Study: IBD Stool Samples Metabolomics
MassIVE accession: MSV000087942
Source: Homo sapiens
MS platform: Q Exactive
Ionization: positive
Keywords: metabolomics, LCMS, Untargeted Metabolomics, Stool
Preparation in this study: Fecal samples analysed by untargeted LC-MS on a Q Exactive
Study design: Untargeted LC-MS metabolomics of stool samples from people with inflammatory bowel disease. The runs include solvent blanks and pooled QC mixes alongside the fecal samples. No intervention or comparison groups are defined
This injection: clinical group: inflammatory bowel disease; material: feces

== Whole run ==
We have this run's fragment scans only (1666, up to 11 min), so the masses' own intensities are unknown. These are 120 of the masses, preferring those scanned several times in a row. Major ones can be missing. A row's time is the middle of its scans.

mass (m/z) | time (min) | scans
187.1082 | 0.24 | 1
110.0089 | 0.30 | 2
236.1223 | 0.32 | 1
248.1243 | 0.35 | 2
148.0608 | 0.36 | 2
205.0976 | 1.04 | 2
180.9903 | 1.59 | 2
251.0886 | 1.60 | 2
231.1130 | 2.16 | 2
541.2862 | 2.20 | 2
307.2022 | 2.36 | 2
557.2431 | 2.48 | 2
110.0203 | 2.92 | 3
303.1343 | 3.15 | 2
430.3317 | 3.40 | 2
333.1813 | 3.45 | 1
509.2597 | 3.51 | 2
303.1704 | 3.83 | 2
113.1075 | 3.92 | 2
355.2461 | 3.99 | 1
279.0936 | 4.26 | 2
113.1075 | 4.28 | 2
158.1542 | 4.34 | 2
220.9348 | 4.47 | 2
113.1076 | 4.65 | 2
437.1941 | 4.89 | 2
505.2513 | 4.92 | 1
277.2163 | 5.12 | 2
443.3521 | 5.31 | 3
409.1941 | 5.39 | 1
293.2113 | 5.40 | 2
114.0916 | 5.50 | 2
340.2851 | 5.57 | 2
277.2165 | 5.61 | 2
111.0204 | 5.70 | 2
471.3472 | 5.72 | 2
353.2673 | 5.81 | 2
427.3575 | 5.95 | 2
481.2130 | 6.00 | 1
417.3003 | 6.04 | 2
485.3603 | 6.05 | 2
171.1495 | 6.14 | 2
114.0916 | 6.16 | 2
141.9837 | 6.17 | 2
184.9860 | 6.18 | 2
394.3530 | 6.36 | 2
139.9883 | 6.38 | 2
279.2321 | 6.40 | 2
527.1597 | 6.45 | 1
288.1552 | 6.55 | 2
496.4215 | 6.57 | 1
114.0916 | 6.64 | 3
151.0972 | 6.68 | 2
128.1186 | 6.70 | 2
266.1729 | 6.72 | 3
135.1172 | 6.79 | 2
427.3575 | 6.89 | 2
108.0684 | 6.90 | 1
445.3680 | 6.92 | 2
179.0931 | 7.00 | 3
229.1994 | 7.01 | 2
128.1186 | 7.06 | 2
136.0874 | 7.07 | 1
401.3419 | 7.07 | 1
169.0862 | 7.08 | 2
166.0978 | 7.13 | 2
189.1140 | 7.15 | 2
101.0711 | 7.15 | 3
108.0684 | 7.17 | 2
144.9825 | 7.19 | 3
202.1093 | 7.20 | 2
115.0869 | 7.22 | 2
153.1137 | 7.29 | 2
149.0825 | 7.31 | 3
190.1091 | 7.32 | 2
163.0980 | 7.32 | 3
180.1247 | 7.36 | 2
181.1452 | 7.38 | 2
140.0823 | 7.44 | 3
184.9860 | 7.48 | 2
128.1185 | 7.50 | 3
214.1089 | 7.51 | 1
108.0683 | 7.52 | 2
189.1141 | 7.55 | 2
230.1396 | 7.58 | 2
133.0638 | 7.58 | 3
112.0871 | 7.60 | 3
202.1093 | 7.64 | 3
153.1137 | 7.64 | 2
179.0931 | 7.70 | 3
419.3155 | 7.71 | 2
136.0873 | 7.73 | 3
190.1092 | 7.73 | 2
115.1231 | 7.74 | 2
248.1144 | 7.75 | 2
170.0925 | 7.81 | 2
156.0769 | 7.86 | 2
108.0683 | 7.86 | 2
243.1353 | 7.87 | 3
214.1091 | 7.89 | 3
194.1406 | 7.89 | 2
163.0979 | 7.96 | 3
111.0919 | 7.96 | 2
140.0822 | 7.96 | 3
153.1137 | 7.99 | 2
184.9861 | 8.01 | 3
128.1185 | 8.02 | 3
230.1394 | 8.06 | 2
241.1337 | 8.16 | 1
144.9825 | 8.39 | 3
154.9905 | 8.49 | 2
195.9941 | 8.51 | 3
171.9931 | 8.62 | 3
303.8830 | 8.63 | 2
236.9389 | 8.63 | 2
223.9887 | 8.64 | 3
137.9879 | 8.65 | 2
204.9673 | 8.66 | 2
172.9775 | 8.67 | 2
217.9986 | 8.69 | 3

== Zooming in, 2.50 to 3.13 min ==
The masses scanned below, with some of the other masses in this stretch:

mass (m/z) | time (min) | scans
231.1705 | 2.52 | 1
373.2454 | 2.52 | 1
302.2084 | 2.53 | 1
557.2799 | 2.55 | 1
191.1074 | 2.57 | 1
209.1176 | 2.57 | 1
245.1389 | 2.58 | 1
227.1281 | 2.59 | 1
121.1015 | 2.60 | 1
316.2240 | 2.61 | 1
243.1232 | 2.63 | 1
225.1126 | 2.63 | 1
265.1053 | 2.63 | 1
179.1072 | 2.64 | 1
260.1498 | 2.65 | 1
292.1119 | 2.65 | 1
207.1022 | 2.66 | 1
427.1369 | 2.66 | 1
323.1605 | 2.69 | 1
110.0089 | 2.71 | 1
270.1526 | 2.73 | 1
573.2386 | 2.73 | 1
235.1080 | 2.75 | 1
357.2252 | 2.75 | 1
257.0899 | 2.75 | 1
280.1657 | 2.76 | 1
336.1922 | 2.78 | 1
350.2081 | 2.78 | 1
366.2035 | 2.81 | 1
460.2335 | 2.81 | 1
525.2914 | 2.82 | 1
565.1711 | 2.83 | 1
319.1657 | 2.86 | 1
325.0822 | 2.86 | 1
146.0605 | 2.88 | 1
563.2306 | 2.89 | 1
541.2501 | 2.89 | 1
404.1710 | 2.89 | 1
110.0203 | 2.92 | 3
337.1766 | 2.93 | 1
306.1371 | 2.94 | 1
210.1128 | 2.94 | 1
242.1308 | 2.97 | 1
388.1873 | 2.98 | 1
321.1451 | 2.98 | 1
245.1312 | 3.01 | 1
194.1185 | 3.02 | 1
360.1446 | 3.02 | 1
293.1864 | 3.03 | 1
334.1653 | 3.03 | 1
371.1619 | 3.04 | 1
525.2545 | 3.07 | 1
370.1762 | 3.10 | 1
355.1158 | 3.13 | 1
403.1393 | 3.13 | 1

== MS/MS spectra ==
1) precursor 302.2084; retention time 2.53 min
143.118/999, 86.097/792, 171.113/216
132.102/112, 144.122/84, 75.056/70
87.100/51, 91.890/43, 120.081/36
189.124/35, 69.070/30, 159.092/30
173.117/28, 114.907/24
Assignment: Ion C14H28N3O4+, likely [M+H]+ of C14H27N3O4; structure open. (p = 0.99).
Fragment ions:
  75.056: C2H7N2O+
  86.097: C5H12N+
  132.102: C6H14NO2+
  143.118: C7H15N2O+
  171.113: C8H15N2O2+
Possible structures for C14H27N3O4 [M+H]+ (probability):
  Gly-Ile-Ile, CCC(C)C(NC(=O)C(NC(=O)CN)C(C)CC)C(=O)O 0.17
  Gly-Leu-Ile, CCC(C)C(NC(=O)C(CC(C)C)NC(=O)CN)C(=O)O 0.05
  Gly-Ile-Leu, CCC(C)C(NC(=O)CN)C(=O)NC(CC(C)C)C(=O)O 0.04
  something else 0.74

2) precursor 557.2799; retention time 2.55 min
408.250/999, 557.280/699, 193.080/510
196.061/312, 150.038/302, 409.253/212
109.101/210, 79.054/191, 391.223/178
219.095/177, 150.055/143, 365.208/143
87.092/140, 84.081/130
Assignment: Candidate ion formulas, none certain: C29H41N4O5S+, score 0.27. Low-mass fragments fit 109.101 C8H13+, 87.092 C4H11N2+, 84.081 C5H10N+, 79.054 C6H7+.

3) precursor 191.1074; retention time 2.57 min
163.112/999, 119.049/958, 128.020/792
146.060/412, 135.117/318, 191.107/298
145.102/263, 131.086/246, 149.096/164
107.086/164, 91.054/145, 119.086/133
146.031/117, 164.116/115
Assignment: The ion is C12H15O2+. (p = 0.98).
Fragment ions:
  91.054: C7H7+
  107.086: C8H11+
  119.049: C8H7O+
  119.086: C9H11+
  131.086: C10H11+
  135.117: C10H15+
  145.102: C11H13+
  149.096: C10H13O+
  163.112: C11H15O+
  191.107: precursor

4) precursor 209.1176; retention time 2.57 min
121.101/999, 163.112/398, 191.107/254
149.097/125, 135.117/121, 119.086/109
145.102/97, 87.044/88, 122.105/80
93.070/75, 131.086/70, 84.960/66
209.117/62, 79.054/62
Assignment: Ion C12H17O3+, likely [M+H]+ of C12H16O3; structure open. (p = 0.82).
Fragment ions:
  79.054: C6H7+
  87.044: C4H7O2+
  93.070: C7H9+
  119.086: C9H11+
  121.101: C9H13+
  131.086: C10H11+
  135.117: C10H15+
  145.102: C11H13+
  149.097: C10H13O+
  163.112: C11H15O+
  191.107: C12H15O2+
  209.117: precursor

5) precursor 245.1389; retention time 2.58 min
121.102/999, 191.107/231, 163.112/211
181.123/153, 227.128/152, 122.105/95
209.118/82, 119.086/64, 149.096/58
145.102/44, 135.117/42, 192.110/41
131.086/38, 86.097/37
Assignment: Ion C12H21O5+, likely [M+H]+ of C12H20O5; structure open. (p = 0.99).
Fragment ions:
  119.086: C9H11+
  121.102: C9H13+
  135.117: C10H15+
  145.102: C11H13+
  149.096: C10H13O+
  163.112: C11H15O+
  181.123: C11H17O2+
  191.107: C12H15O2+
  209.118: C12H17O3+
  227.128: C12H19O4+

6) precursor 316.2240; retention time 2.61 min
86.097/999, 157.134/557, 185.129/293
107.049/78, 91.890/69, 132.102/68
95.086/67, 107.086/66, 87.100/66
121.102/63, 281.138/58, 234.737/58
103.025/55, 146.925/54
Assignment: Ion C15H30N3O4+, likely [M+H]+ of C15H29N3O4; structure open. (p = 0.95).
Fragment ions:
  86.097: C5H12N+
  95.086: C7H11+
  107.049: C7H7O+
  107.086: C8H11+
  121.102: C9H13+
  132.102: C6H14NO2+
  157.134: C8H17N2O+
  185.129: C9H17N2O2+
Possible structures for C15H29N3O4 [M+H]+ (probability):
  Ala-Ile-Ile, CCC(C)C(NC(=O)C(NC(=O)C(C)N)C(C)CC)C(=O)O 0.08
  Ala-Ile-Leu, CCC(C)C(NC(=O)C(C)N)C(=O)NC(CC(C)C)C(=O)O 0.06
  Ala-Leu-Ile, CCC(C)C(NC(=O)C(CC(C)C)NC(=O)C(C)N)C(=O)O 0.05
  Ala-Leu-Leu, CC(C)CC(NC(=O)C(CC(C)C)NC(=O)C(C)N)C(=O)O 0.03
  something else 0.78

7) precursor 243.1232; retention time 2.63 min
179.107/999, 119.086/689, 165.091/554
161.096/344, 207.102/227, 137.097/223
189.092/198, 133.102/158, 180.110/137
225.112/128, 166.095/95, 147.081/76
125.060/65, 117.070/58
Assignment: The ion is C12H19O5+. (p = 1.00).
Fragment ions:
  117.070: C9H9+
  119.086: C9H11+
  125.060: C7H9O2+
  133.102: C10H13+
  137.097: C9H13O+
  147.081: C10H11O+
  161.096: C11H13O+
  165.091: C10H13O2+
  179.107: C11H15O2+
  189.092: C12H13O2+
  207.102: C12H15O3+
  225.112: C12H17O4+

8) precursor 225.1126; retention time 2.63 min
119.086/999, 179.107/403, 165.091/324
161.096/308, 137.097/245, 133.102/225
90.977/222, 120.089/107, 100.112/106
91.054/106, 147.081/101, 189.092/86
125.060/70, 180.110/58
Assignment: The ion is C12H17O4+. (p = 1.00).
Fragment ions:
  91.054: C7H7+
  119.086: C9H11+
  125.060: C7H9O2+
  133.102: C10H13+
  137.097: C9H13O+
  147.081: C10H11O+
  161.096: C11H13O+
  165.091: C10H13O2+
  179.107: C11H15O2+
  189.092: C12H13O2+

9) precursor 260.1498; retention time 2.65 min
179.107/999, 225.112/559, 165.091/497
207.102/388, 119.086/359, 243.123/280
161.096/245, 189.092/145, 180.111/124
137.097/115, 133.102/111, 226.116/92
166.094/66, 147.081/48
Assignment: Ion C12H22NO5+, likely [M+NH4]+ of C12H18O5; structure open. (p = 0.99).
Fragment ions:
  119.086: C9H11+
  133.102: C10H13+
  137.097: C9H13O+
  147.081: C10H11O+
  161.096: C11H13O+
  165.091: C10H13O2+
  179.107: C11H15O2+
  189.092: C12H13O2+
  207.102: C12H15O3+
  225.112: C12H17O4+
  243.123: C12H19O5+

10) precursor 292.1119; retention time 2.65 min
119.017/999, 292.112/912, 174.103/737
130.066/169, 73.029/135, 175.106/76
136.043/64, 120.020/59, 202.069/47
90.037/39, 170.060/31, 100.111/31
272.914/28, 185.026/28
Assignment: Ion C14H18N3O2S+, likely [M+H]+ of C14H17N3O2S; structure open. (p = 0.72).
Fragment ions:
  73.029: C3H5O2+
  119.017: C4H7O2S+
  130.066: C9H8N+
  136.043: C4H10NO2S+
  174.103: C10H12N3+
  202.069: C12H12NS+
  292.112: precursor

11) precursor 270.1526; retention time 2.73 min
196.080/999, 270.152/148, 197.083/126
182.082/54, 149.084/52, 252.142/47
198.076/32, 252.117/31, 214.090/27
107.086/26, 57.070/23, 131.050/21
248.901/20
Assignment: Ion C14H24NO2S+, likely [M+H]+ of C14H23NO2S; structure open. (p = 0.98).
Fragment ions:
  196.080: C10H14NOS+
  252.142: C14H22NOS+
  270.152: precursor
Possible structures for C14H23NO2S [M+H]+ (probability):
  CSc1cc(C(O)C(C)NC(C)(C)C)ccc1O (in silico) 0.13
  something else 0.87

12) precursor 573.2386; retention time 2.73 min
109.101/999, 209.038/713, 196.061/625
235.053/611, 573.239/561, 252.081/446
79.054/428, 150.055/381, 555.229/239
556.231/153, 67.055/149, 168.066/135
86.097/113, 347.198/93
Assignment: Candidate ion formulas, none certain: C28H37N4O7S+, score 0.32. Mass differences fit H2O to 555.229. Low-mass fragments fit 168.066 C8H10NO3+, 109.101 C8H13+, 86.097 C5H12N+, 79.054 C6H7+, 67.055 C5H7+.

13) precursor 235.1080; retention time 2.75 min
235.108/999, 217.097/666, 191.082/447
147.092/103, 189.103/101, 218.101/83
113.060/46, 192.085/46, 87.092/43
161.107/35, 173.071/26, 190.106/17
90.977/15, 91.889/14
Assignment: The ion is C12H15N2O3+. (p = 1.00).
Fragment ions:
  87.092: C4H11N2+
  113.060: C6H9O2+
  147.092: C9H11N2+
  161.107: C10H13N2+
  189.103: C11H13N2O+
  191.082: C10H11N2O2+
  217.097: C12H13N2O2+
  235.108: precursor

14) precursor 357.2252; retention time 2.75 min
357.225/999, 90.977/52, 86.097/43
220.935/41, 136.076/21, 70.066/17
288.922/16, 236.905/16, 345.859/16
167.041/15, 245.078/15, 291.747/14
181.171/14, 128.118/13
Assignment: Low-mass fragments fit 136.076 C8H10NO+, 86.097 C5H12N+, 70.066 C4H8N+. Commonly read as 136.076 (tyrosine immonium), 86.097 (leucine or isoleucine immonium), 70.066 (proline immonium), though other structures fit.

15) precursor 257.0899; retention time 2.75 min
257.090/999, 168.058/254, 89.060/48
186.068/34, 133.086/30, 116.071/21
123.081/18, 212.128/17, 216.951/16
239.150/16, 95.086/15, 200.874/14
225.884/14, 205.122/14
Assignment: [M+Na]+ of C12H14N2O3; best candidate, uncertain: 4-(2-hydroxyethyl)-6,7-dimethyl-1H-quinoxaline-2,3-dione, Cc1cc2[nH]c(=O)c(=O)n(CCO)c2cc1C. This ion alone may not settle the call. (p = 0.51).
Fragment ions:
  95.086: C7H11+
  116.071: C5H10NO2+
  123.081: C8H11O+
  168.058: C12H8O+•
  186.068: C12H10O2+•
  257.090: precursor

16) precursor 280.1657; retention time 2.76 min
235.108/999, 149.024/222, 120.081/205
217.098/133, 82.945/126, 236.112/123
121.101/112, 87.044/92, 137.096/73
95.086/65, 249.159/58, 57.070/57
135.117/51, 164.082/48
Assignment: The ion is C14H22N3O3+. (p = 0.96).
Fragment ions:
  57.070: C4H9+
  87.044: C4H7O2+
  95.086: C7H11+
  120.081: C8H10N+
  121.101: C9H13+
  135.117: C10H15+
  137.096: C9H13O+
  149.024: C8H5O3+
  164.082: C8H10N3O+
  217.098: C12H13N2O2+
  235.108: C12H15N2O3+

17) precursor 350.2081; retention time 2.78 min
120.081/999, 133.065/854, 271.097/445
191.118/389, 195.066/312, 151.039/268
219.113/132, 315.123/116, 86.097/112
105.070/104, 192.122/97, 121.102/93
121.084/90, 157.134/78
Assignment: Ion C18H28N3O4+, likely [M+H]+ of C18H27N3O4; structure open. (p = 0.94).
Fragment ions:
  86.097: C5H12N+
  105.070: C8H9+
  120.081: C8H10N+
  121.102: C9H13+
  133.065: C9H9O+
  151.039: C8H7O3+
  157.134: C8H17N2O+
  191.118: C11H15N2O+
  195.066: C10H11O4+
  219.113: C12H15N2O2+

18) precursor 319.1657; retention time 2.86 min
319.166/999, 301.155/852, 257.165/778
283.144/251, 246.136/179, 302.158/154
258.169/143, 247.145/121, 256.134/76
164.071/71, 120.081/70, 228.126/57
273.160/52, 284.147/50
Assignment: Ion C17H23N2O4+, likely [M+H]+ of C17H22N2O4; structure open. (p = 0.89).
Fragment ions:
  120.081: C8H10N+
  164.071: C9H10NO2+
  246.136: C14H18N2O2+•
  247.145: C14H19N2O2+
  256.134: C16H18NO2+
  257.165: C16H21N2O+
  273.160: C16H21N2O2+
  283.144: C17H19N2O2+
  301.155: C17H21N2O3+
  319.166: precursor

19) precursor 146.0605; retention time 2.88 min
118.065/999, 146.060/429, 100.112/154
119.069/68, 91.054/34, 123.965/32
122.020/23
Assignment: The ion is C9H8NO+. (p = 1.00).
Fragment ions:
  118.065: C8H8N+
  146.060: precursor

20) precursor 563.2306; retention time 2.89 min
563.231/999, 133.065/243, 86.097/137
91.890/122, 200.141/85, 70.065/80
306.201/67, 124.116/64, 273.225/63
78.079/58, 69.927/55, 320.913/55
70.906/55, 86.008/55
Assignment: Low-mass fragments fit 86.097 C5H12N+, 70.065 C4H8N+. Commonly read as 86.097 (leucine or isoleucine immonium), 70.065 (proline immonium), though other structures fit.

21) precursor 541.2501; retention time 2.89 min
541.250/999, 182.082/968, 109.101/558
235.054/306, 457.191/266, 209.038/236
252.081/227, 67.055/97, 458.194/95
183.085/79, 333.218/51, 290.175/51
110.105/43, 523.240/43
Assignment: Low-mass fragments fit 109.101 C8H13+, 67.055 C5H7+.

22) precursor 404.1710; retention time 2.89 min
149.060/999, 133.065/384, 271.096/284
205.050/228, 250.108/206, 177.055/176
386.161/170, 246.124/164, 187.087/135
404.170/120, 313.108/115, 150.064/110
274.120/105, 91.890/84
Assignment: The ion is C21H26NO7+. (p = 0.99).
Fragment ions:
  133.065: C9H9O+
  149.060: C9H9O2+
  177.055: C10H9O3+
  205.050: C11H9O4+
  250.108: C13H16NO4+
  271.096: C16H15O4+
  274.120: C16H18O4+•
  313.108: C18H17O5+
  386.161: C21H24NO6+
  404.170: precursor

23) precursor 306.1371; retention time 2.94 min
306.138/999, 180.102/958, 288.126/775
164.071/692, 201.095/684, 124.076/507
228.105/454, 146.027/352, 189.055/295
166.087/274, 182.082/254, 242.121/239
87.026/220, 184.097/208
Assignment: Ion C13H24NO5S+, likely [M+H]+ of C13H23NO5S; structure open. (p = 0.91).
Fragment ions:
  87.026: C4H7S+
  124.076: C7H10NO+
  146.027: C5H8NO2S+
  164.071: C9H10NO2+
  166.087: C9H12NO2+
  180.102: C10H14NO2+
  182.082: C9H12NO3+
  184.097: C9H14NO3+
  201.095: C10H17O2S+
  228.105: C11H18NO2S+
  242.121: C12H20NO2S+
  288.126: C13H22NO4S+
  306.138: precursor

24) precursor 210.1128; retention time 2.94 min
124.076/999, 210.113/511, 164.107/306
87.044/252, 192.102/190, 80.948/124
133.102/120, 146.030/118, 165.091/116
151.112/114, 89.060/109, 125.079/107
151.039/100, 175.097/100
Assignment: The ion is C11H16NO3+. (p = 0.98).
Fragment ions:
  87.044: C4H7O2+
  124.076: C7H10NO+
  133.102: C10H13+
  151.039: C8H7O3+
  151.112: C10H15O+
  164.107: C10H14NO+
  165.091: C10H13O2+
  192.102: C11H14NO2+
  210.113: precursor

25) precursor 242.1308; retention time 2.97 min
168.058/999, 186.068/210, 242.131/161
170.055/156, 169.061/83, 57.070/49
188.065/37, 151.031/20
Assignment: Best structure, with high confidence: threo-Dihydrobupropion, CC(NC(C)(C)C)C(O)c1cccc(Cl)c1 (C13H20ClNO, [M+H]+). (p = 0.96).
Fragment ions:
  57.070: C4H9+ from *C(C)(C)C
  168.058: C9H11ClN+
  186.068: C9H13ClNO+ from *NC(C)C(O)c1cccc(Cl)c1
  242.131: precursor
Possible structures for C13H20ClNO [M+H]+ (probability):
  threo-Dihydrobupropion, CC(NC(C)(C)C)C(O)c1cccc(Cl)c1 0.96
  something else 0.04

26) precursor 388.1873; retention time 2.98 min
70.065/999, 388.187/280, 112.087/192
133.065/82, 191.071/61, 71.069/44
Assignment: Candidate ion formulas, none certain: C20H26N3O5+, score 0.83. The first would be C20H25N3O5 as [M+H]+. If C20H26N3O5+: assigned ions: 191.071 C11H11O3+, 133.065 C9H9O+, 112.087 C5H10N3+, 70.065 C4H8N+.

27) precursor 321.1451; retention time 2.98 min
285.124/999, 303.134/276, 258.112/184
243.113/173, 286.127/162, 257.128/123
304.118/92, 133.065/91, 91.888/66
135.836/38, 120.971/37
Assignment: Ion C16H21N2O5+, likely [M+H]+ of C16H20N2O5; structure open. (p = 0.89).
Fragment ions:
  133.065: C9H9O+
  243.113: C14H15N2O2+
  257.128: C15H17N2O2+
  258.112: C15H16NO3+
  285.124: C16H17N2O3+
  303.134: C16H19N2O4+
  304.118: C16H18NO5+

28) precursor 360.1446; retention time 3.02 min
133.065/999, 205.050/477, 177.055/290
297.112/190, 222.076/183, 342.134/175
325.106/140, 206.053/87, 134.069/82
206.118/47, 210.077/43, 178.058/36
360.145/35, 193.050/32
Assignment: The ion is C19H22NO6+. (p = 0.92).
Fragment ions:
  133.065: C9H9O+
  177.055: C10H9O3+
  205.050: C11H9O4+
  206.118: C12H16NO2+
  210.077: C10H12NO4+
  222.076: C11H12NO4+
  297.112: C18H17O4+
  342.134: C19H20NO5+
  360.145: precursor

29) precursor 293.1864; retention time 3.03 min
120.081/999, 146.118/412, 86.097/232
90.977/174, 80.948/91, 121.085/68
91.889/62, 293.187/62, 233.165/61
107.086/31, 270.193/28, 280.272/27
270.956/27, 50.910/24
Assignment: Ion C16H25N2O3+, likely [M+H]+ of C16H24N2O3; structure open. (p = 0.98).
Fragment ions:
  86.097: C5H12N+
  120.081: C8H10N+
  146.118: C7H16NO2+
  233.165: C14H21N2O+
  293.187: precursor
Possible structures for C16H24N2O3 [M+H]+ (probability):
  COC(=O)C(CC(C)C)NC(=O)C(N)Cc1ccccc1 0.35
  something else 0.65

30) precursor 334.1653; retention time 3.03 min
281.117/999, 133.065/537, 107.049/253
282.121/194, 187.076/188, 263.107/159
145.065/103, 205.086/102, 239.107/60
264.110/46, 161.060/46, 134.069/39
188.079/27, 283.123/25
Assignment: Ion C18H24NO5+, likely [M+NH4]+ of C18H20O5; structure open. (p = 0.97).
Fragment ions:
  107.049: C7H7O+
  133.065: C9H9O+
  145.065: C10H9O+
  161.060: C10H9O2+
  187.076: C12H11O2+
  205.086: C12H13O3+
  239.107: C16H15O2+
  263.107: C18H15O2+
  281.117: C18H17O3+

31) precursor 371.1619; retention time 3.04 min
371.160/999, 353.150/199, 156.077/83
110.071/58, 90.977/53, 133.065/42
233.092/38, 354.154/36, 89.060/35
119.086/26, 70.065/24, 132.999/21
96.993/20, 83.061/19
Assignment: Low-mass fragments fit 156.077 C6H10N3O2+, 119.086 C9H11+, 110.071 C5H8N3+, 89.060 C4H9O2+, 83.061 C4H7N2+, 70.065 C4H8N+. Commonly read as 110.071 (histidine immonium), 89.060 (polyethylene glycol unit), though other structures fit.

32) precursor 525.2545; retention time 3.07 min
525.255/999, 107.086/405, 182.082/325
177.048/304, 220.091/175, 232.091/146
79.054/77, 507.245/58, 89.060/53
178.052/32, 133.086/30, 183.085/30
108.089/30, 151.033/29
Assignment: Mass differences fit H2O to 507.245. Low-mass fragments fit 133.086 C6H13O3+, 107.086 C8H11+, 89.060 C4H9O2+, 79.054 C6H7+.

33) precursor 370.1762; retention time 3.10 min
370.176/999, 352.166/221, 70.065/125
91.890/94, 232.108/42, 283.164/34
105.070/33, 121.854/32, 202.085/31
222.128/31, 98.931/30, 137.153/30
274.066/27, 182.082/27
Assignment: Mass differences fit H2O to 352.166. Low-mass fragments fit 105.070 C8H9+, 70.065 C4H8N+. Commonly read as 70.065 (proline immonium), though other structures fit.

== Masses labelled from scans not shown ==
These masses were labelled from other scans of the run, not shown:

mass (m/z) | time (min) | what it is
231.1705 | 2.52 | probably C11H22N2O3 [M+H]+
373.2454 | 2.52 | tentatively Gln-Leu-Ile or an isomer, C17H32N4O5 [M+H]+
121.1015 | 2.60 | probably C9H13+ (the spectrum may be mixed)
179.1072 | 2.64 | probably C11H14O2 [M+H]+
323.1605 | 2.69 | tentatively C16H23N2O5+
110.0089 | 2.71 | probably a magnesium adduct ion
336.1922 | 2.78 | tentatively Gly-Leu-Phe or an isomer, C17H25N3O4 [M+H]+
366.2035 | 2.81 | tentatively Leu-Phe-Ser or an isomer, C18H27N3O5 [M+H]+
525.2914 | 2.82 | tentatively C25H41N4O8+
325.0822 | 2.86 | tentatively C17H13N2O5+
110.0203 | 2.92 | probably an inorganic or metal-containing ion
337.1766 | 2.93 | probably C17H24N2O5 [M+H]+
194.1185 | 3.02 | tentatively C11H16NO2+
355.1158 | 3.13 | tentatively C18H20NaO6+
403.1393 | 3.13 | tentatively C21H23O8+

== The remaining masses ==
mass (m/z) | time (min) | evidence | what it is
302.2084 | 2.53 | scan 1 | probably C14H27N3O4 [M+H]+
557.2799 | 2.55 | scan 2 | unassigned
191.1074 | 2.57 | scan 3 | C12H15O2+
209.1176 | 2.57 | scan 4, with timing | probably [M+H-2H2O]+ of the molecule that gives 245.1389 (C12H20O5)
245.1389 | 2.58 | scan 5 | probably C12H20O5 [M+H]+
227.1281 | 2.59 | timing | probably [M+H-H2O]+ of the molecule that gives 245.1389 (C12H20O5)
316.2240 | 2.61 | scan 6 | probably C15H29N3O4 [M+H]+
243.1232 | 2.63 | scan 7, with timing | probably [M+H]+ of the molecule that gives 260.1498 (C12H18O5)
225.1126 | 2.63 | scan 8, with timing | probably [M+H-H2O]+ of the molecule that gives 260.1498 (C12H18O5)
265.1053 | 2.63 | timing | probably [M+Na]+ of the molecule that gives 260.1498 (C12H18O5)
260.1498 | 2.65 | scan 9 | probably C12H18O5 [M+NH4]+
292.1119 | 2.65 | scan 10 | probably C14H17N3O2S [M+H]+
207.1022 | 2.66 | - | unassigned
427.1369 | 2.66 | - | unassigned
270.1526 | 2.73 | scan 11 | probably C14H23NO2S [M+H]+
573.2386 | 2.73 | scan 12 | unassigned
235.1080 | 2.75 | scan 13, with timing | probably [M+H]+ of the molecule that gives 257.0899 (C12H14N2O3)
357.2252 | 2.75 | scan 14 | unassigned
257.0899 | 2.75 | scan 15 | tentatively 4-(2-hydroxyethyl)-6,7-dimethyl-1H-quinoxaline-2,3-dione, C12H14N2O3 [M+Na]+
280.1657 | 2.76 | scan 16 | C14H22N3O3+
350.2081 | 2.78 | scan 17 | probably C18H27N3O4 [M+H]+
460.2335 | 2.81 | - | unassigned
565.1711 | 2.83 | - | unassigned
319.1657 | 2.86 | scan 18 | probably C17H22N2O4 [M+H]+
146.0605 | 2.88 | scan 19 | C9H8NO+
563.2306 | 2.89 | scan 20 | unassigned
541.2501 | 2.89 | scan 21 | unassigned
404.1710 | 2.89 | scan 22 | C21H26NO7+
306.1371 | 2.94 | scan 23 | probably C13H23NO5S [M+H]+
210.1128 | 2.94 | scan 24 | C11H16NO3+
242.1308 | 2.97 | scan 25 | threo-Dihydrobupropion, C13H20ClNO [M+H]+
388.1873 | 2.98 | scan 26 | unassigned
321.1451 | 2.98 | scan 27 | probably C16H20N2O5 [M+H]+
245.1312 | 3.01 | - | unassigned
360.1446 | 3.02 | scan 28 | C19H22NO6+
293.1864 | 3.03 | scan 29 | probably C16H24N2O3 [M+H]+
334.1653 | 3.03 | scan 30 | probably C18H20O5 [M+NH4]+
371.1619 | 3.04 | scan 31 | unassigned
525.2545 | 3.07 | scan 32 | unassigned
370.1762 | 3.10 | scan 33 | unassigned

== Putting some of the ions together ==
- At 2.58 min, 3 masses probably come from one molecule, C12H20O5: 245.1389 [M+H]+, 227.1281 [M+H-H2O]+ and 209.1176 [M+H-2H2O]+.
- At 2.65 min, 4 masses probably come from one molecule, C12H18O5: 260.1498 [M+NH4]+, 243.1232 [M+H]+, 265.1053 [M+Na]+ and 225.1126 [M+H-H2O]+.
- At 2.75 min, 2 masses probably come from one molecule, tentatively 4-(2-hydroxyethyl)-6,7-dimethyl-1H-quinoxaline-2,3-dione (C12H14N2O3): 257.0899 [M+Na]+ and 235.1080 [M+H]+.